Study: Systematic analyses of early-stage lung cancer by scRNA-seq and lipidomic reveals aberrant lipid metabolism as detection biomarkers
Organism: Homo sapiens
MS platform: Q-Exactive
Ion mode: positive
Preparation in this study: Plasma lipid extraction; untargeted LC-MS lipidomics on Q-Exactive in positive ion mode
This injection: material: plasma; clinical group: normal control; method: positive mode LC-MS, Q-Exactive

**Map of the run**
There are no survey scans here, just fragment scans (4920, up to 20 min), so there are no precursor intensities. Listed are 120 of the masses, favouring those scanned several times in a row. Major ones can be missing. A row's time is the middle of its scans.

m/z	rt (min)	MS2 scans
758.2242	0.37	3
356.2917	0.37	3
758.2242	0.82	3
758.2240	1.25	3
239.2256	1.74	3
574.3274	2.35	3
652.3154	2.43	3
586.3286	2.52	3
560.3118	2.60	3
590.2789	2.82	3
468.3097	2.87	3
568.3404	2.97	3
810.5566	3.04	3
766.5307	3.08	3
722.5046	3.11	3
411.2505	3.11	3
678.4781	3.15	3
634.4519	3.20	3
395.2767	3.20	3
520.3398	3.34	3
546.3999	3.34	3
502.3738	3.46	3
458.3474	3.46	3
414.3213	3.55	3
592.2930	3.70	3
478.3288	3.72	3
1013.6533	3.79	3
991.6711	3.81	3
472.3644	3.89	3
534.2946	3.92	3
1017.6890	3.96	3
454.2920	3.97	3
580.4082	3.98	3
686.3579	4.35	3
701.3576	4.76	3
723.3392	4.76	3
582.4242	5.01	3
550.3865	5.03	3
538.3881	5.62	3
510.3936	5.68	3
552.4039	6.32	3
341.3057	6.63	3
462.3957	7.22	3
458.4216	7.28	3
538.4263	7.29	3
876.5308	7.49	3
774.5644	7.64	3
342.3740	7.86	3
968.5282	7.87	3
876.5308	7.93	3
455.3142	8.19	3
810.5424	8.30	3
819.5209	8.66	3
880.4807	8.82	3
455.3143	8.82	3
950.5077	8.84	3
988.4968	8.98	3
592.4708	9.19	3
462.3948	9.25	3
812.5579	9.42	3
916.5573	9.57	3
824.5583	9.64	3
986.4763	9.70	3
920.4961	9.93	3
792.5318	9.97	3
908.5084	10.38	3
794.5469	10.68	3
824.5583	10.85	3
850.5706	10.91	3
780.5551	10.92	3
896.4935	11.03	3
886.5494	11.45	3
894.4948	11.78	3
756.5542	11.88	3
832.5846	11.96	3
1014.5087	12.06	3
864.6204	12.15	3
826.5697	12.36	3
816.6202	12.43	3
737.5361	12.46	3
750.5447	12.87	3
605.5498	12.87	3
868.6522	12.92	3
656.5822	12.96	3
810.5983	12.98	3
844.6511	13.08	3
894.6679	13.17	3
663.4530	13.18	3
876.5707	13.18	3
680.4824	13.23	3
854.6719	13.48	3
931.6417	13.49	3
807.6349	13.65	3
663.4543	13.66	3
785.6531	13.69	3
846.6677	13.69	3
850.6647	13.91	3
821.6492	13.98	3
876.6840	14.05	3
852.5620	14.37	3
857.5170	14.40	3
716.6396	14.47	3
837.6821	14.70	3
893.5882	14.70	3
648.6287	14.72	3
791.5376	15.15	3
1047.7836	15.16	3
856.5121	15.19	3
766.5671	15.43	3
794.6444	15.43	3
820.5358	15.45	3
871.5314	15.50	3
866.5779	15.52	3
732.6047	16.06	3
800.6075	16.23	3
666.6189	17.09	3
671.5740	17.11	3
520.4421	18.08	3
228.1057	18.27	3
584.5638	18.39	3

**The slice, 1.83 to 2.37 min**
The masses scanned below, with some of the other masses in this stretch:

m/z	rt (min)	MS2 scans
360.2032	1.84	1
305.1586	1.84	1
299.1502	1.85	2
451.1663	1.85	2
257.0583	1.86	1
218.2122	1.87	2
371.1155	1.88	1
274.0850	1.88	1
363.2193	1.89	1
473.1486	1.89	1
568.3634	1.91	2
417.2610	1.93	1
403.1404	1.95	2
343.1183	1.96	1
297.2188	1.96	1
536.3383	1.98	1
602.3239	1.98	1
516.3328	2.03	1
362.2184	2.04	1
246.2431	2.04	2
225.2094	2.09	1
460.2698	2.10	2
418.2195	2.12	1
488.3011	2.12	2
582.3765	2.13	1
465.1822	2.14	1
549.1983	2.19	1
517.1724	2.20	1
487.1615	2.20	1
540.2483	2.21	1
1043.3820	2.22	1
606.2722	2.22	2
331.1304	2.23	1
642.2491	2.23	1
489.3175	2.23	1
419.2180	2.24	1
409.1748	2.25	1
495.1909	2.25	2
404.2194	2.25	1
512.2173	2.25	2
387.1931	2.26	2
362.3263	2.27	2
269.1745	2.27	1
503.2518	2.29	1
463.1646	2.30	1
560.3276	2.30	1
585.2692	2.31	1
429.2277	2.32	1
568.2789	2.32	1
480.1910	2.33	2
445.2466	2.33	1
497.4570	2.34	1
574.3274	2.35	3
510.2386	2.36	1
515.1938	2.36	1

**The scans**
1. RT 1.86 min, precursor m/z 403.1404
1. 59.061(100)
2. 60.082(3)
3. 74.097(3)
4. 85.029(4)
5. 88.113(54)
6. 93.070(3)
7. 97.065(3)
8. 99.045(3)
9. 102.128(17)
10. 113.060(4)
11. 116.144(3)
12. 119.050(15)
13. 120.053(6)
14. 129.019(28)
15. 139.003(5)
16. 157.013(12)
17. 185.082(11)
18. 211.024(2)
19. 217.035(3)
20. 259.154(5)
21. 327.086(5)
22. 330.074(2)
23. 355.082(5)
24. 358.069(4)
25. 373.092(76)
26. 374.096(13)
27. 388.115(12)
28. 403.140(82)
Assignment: The ion is C21H23O8+.

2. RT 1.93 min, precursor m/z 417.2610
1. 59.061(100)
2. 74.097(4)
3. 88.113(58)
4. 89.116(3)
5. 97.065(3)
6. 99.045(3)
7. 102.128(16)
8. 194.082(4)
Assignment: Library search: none. Candidate ion formulas, none certain: C20H37N2O7+ 0.11. Small ions: 102.128 C6H16N+, 88.113 C5H14N+, 59.061 C2H7N2+.

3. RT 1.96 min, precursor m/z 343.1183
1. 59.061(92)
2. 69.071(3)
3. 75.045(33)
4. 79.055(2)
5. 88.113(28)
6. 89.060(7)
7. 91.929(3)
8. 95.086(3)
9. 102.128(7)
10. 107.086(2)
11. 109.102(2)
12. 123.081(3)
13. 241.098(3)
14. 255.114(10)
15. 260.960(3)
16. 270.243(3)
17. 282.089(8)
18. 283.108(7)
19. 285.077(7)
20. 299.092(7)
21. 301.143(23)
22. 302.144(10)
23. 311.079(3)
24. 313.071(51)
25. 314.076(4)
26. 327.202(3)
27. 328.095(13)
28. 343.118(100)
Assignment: The ion is C19H19O6+.

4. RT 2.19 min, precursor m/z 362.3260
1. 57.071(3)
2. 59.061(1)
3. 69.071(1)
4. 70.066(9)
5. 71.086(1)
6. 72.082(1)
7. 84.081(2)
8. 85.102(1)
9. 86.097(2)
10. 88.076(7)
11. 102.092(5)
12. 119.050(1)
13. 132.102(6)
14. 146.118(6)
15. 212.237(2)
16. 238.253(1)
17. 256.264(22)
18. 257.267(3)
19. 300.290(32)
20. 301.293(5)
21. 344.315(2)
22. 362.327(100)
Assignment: Tentatively CCCCCCCCCCCCN(CCOCCO)CCOCCO or a related isomer (C20H43NO4, [M+H]+). (p = 0.56).
Assigned peaks: 362.327 precursor; 344.315 C20H42NO3+ (H2O lost); 300.290 C18H38NO2+ (C2H6O2 lost); 256.264 C16H34NO+; 212.237 C14H30N+; 146.118 C7H16NO2+; 132.102 C6H14NO2+; 102.092 C5H12NO+; 88.076 C4H10NO+; 86.097 C5H12N+; 84.081 C5H10N+; 71.086 C5H11+; 70.066 C4H8N+; 57.071 C4H9+

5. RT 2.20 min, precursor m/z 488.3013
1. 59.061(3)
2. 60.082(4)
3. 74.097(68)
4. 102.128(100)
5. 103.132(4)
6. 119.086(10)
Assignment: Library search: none. No formula scored well. Small ions: 102.128 C6H16N+, 74.097 C4H12N+.

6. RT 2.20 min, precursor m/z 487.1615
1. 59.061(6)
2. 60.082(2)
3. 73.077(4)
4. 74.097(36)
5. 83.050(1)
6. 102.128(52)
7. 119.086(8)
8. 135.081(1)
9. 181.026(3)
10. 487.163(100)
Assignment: Ion formula probably C20H34NaO8P2+. This ion alone may not settle the call.

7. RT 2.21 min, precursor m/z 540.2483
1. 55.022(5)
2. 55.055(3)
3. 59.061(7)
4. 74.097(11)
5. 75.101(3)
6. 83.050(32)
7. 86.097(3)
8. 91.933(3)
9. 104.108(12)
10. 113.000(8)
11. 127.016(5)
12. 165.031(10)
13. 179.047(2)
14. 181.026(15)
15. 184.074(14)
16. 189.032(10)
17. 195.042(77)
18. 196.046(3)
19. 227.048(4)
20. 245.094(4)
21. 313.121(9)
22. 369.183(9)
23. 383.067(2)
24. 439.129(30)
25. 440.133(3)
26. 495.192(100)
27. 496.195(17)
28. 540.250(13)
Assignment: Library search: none. No formula scored well. Losses from the precursor: C2H7N to 495.192. Small ions: 104.108 C5H14NO+, 74.097 C4H12N+, 59.061 C2H7N2+.

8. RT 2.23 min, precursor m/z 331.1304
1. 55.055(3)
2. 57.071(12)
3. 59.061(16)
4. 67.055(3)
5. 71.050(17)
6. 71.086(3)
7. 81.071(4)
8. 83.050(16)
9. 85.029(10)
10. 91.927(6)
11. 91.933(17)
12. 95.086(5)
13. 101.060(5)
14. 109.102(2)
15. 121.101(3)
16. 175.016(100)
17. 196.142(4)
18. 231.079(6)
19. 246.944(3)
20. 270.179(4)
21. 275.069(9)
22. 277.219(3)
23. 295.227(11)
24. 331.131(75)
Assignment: Ion formula probably C12H24N2NaO5S+. The call may need more than this one scan. (p = 0.61).
Assigned peaks: 331.131 precursor; 275.069 C8H16N2NaO5S+ (C4H8 lost); 101.060 C5H9O2+; 95.086 C7H11+; 85.029 C4H5O2+; 83.050 C5H7O+; 81.071 C6H9+; 71.050 C4H7O+; 59.061 C2H7N2+; 57.071 C4H9+

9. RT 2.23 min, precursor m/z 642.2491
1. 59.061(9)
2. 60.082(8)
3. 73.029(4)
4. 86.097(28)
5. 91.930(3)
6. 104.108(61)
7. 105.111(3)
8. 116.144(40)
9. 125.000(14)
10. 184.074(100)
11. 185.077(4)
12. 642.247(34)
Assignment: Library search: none. No formula scored well. Small ions: 116.144 C7H18N+, 104.108 C5H14NO+, 86.097 C5H12N+, 60.082 C3H10N+, 59.061 C2H7N2+. Often a marker: 104.108 (choline); isomers are possible.

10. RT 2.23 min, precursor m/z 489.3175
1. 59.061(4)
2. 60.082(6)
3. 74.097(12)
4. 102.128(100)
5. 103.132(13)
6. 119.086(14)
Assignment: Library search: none. Candidate ion formulas, none certain: C24H45N2O8+ 0.13. Small ions: 102.128 C6H16N+, 74.097 C4H12N+, 60.082 C3H10N+.

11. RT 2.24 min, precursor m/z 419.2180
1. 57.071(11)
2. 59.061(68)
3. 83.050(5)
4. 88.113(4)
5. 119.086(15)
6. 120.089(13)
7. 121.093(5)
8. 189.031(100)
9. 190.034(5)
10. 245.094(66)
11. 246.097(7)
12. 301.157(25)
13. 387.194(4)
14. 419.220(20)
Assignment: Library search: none. Candidate ion formulas, none certain: C22H31N2O6+ 0.16. Small ions: 59.061 C2H7N2+, 57.071 C4H9+.

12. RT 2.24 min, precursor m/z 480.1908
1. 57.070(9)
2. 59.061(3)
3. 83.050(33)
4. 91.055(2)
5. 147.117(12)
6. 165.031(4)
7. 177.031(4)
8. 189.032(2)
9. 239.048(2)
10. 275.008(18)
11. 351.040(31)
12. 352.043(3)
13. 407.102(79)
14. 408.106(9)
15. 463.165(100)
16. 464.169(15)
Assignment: Ion formula probably C20H36NO8P2+. (p = 0.64).
Candidates for C20H32O8P2 [M+NH4]+, with the chance of each: COP1(=O)OCC2(CO1)COP(=O)(Oc1ccc(C(C)(C)C)cc1C(C)(C)C)OC2 (in silico): 0.12; other: 0.88
Assigned peaks: 463.165 C20H33O8P2+ (NH3 lost); 407.102 C16H25O8P2+ (C4H11N lost); 351.040 C12H17O8P2+; 275.008 C6H13O8P2+; 177.031 C6H10O4P+; 147.117 C11H15+; 83.050 C5H7O+; 57.070 C4H9+

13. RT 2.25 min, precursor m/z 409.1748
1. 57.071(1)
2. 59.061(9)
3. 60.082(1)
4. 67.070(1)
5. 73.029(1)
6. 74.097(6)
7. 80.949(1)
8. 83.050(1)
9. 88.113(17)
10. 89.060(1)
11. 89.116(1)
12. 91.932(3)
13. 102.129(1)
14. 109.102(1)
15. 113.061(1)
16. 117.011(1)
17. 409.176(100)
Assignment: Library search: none. No formula scored well. Small ions: 102.129 C6H16N+, 89.060 C4H9O2+, 88.113 C5H14N+, 74.097 C4H12N+, 73.029 C3H5O2+, 59.061 C2H7N2+, 57.071 C4H9+.

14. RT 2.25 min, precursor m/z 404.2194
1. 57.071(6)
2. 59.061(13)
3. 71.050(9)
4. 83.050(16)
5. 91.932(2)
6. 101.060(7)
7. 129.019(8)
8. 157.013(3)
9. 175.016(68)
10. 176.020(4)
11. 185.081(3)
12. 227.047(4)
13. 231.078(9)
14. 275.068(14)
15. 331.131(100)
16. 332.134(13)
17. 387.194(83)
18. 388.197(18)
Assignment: Likely metal adduct ion. (p = 0.57)

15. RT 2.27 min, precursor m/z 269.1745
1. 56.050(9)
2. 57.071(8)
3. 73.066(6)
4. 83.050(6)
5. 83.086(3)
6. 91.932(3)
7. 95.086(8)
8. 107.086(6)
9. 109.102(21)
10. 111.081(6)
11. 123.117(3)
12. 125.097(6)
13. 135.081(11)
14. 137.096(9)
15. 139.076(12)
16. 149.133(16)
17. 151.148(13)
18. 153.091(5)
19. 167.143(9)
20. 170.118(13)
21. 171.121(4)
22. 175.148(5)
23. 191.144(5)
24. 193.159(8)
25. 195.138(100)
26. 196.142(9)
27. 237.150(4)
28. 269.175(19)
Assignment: Likely formula C15H24O4 ([M+H]+, ion C15H25O4+). (p = 0.89).
Assigned peaks: 269.175 precursor; 237.150 C14H21O3+ (CH4O lost); 195.138 C12H19O2+ (C3H6O2 lost); 193.159 C13H21O+ (C2H4O3 lost); 191.144 C13H19O+ (C2H6O3 lost); 175.148 C13H19+ (C2H6O4 lost); 167.143 C11H19O+; 153.091 C9H13O2+; 151.148 C11H19+; 149.133 C11H17+; 139.076 C8H11O2+; 137.096 C9H13O+; 135.081 C9H11O+; 125.097 C8H13O+; 111.081 C7H11O+; 109.102 C8H13+; 107.086 C8H11+; 95.086 C7H11+; 83.050 C5H7O+; 73.066 C4H9O+; 57.071 C4H9+

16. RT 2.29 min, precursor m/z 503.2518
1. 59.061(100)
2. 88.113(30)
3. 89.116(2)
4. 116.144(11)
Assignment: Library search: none. No formula scored well. Small ions: 116.144 C7H18N+, 88.113 C5H14N+, 59.061 C2H7N2+.

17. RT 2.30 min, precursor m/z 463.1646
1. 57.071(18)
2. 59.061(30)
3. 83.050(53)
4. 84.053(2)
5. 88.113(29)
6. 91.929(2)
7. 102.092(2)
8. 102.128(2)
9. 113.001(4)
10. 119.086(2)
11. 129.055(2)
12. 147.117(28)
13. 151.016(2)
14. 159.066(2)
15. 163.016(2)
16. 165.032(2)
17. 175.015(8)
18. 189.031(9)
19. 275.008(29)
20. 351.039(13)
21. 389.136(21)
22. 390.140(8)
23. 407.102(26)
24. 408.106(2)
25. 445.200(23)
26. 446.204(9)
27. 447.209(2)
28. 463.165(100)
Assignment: Ion formula probably C20H33O8P2+. A better scan would help confirm this. (p = 0.73).
Candidates for C20H32O8P2 [M+H]+, with the chance of each: COP1(=O)OCC2(CO1)COP(=O)(Oc1ccc(C(C)(C)C)cc1C(C)(C)C)OC2 (in silico): 0.10; other: 0.90
Assigned peaks: 463.165 precursor; 407.102 C16H25O8P2+ (C4H8 lost); 351.039 C12H17O8P2+; 275.008 C6H13O8P2+; 189.031 C7H10O4P+; 175.015 C6H8O4P+; 147.117 C11H15+; 113.001 CH6O4P+; 83.050 C5H7O+; 57.071 C4H9+

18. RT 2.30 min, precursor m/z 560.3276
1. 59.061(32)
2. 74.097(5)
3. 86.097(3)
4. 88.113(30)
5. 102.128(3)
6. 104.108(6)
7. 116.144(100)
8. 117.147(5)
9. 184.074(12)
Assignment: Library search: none. No formula scored well. Small ions: 116.144 C7H18N+, 104.108 C5H14NO+, 88.113 C5H14N+, 74.097 C4H12N+, 59.061 C2H7N2+.

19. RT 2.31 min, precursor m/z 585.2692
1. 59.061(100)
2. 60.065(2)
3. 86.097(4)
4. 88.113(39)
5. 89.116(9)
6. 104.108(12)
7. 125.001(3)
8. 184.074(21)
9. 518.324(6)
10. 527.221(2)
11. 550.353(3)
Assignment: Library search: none. No formula scored well. Small ions: 104.108 C5H14NO+, 88.113 C5H14N+, 59.061 C2H7N2+.

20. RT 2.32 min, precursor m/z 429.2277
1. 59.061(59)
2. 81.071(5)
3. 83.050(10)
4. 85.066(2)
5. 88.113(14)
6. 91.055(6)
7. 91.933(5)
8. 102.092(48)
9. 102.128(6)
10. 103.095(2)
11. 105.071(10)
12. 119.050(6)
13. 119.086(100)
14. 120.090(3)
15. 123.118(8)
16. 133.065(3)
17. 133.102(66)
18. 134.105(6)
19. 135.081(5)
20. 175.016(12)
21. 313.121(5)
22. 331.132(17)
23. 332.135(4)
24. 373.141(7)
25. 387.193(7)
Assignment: Likely formula C25H32O6 ([M+H]+, ion C25H33O6+). A better scan would help confirm this. (p = 0.70).
Assigned peaks: 313.121 C22H17O2+; 135.081 C9H11O+; 133.102 C10H13+; 123.118 C9H15+; 119.086 C9H11+; 119.050 C8H7O+; 105.071 C8H9+; 91.055 C7H7+; 83.050 C5H7O+; 81.071 C6H9+

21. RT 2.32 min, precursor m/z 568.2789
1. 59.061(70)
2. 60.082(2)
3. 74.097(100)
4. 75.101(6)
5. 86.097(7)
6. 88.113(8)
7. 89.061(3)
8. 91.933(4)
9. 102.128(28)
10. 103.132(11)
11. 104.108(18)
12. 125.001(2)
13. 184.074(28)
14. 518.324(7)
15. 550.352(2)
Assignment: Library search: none. No formula scored well. Small ions: 104.108 C5H14NO+, 102.128 C6H16N+, 88.113 C5H14N+, 86.097 C5H12N+, 74.097 C4H12N+, 59.061 C2H7N2+. Often a marker: 104.108 (choline); isomers are possible.

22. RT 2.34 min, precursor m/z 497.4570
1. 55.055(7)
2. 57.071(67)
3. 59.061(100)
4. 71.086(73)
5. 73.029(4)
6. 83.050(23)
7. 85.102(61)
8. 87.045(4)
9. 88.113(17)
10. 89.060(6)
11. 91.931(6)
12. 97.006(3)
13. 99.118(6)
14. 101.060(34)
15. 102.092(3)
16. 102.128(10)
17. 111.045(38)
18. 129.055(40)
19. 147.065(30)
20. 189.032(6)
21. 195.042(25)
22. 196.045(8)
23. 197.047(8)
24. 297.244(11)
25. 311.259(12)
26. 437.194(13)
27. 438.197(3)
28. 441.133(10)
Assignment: The ion is C31H61O4+. (p = 0.98).
Assigned peaks: 311.259 C19H35O3+; 297.244 C18H33O3+; 147.065 C6H11O4+; 129.055 C6H9O3+; 111.045 C6H7O2+; 101.060 C5H9O2+; 99.118 C7H15+; 85.102 C6H13+; 83.050 C5H7O+; 71.086 C5H11+; 57.071 C4H9+; 55.055 C4H7+

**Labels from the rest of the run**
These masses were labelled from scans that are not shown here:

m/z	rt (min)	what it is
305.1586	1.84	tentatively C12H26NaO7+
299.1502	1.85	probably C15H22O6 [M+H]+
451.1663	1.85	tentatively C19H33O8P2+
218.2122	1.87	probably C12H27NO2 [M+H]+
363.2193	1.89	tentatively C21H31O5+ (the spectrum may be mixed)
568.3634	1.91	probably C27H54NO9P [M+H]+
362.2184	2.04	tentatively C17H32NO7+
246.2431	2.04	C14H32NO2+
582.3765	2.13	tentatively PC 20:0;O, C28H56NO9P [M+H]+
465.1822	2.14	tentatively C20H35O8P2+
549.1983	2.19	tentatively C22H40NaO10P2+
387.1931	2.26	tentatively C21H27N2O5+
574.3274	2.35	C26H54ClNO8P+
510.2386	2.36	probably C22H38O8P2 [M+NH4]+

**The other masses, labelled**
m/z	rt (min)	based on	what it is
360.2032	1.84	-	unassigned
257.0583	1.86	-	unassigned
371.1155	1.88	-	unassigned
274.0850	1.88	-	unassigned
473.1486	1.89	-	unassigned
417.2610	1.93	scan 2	unassigned
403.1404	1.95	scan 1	probably C21H23O8+
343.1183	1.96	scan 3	probably C19H19O6+
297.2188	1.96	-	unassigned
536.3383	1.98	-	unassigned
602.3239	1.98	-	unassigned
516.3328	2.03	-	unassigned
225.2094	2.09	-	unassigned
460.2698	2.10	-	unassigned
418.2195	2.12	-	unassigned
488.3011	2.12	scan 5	unassigned
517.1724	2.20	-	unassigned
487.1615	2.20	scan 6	tentatively C20H34NaO8P2+
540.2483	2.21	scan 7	unassigned
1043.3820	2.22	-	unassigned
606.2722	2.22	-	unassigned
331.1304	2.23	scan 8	tentatively C12H24N2NaO5S+
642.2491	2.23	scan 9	unassigned
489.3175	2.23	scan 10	unassigned
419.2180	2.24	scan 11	unassigned
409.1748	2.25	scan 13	unassigned
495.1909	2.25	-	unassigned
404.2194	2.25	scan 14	probably a metal adduct ion
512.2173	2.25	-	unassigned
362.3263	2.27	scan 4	tentatively CCCCCCCCCCCCN(CCOCCO)CCOCCO or an isomer, C20H43NO4 [M+H]+, usually a lab contaminant
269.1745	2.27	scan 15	probably C15H24O4 [M+H]+
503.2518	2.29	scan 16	unassigned
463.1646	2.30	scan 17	tentatively C20H33O8P2+
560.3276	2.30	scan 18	unassigned
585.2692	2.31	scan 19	unassigned
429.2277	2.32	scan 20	probably C25H32O6 [M+H]+
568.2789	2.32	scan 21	unassigned
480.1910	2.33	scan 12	tentatively C20H36NO8P2+
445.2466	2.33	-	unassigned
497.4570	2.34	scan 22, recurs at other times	C31H61O4+ (perhaps background, or a peak's tail)
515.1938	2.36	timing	probably [M+Na]+ of the molecule that gives 510.2386 (C22H38O8P2)

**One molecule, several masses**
- At 2.36 min, 2 masses probably come from one molecule, C22H38O8P2: 510.2386 [M+NH4]+ and 515.1938 [M+Na]+.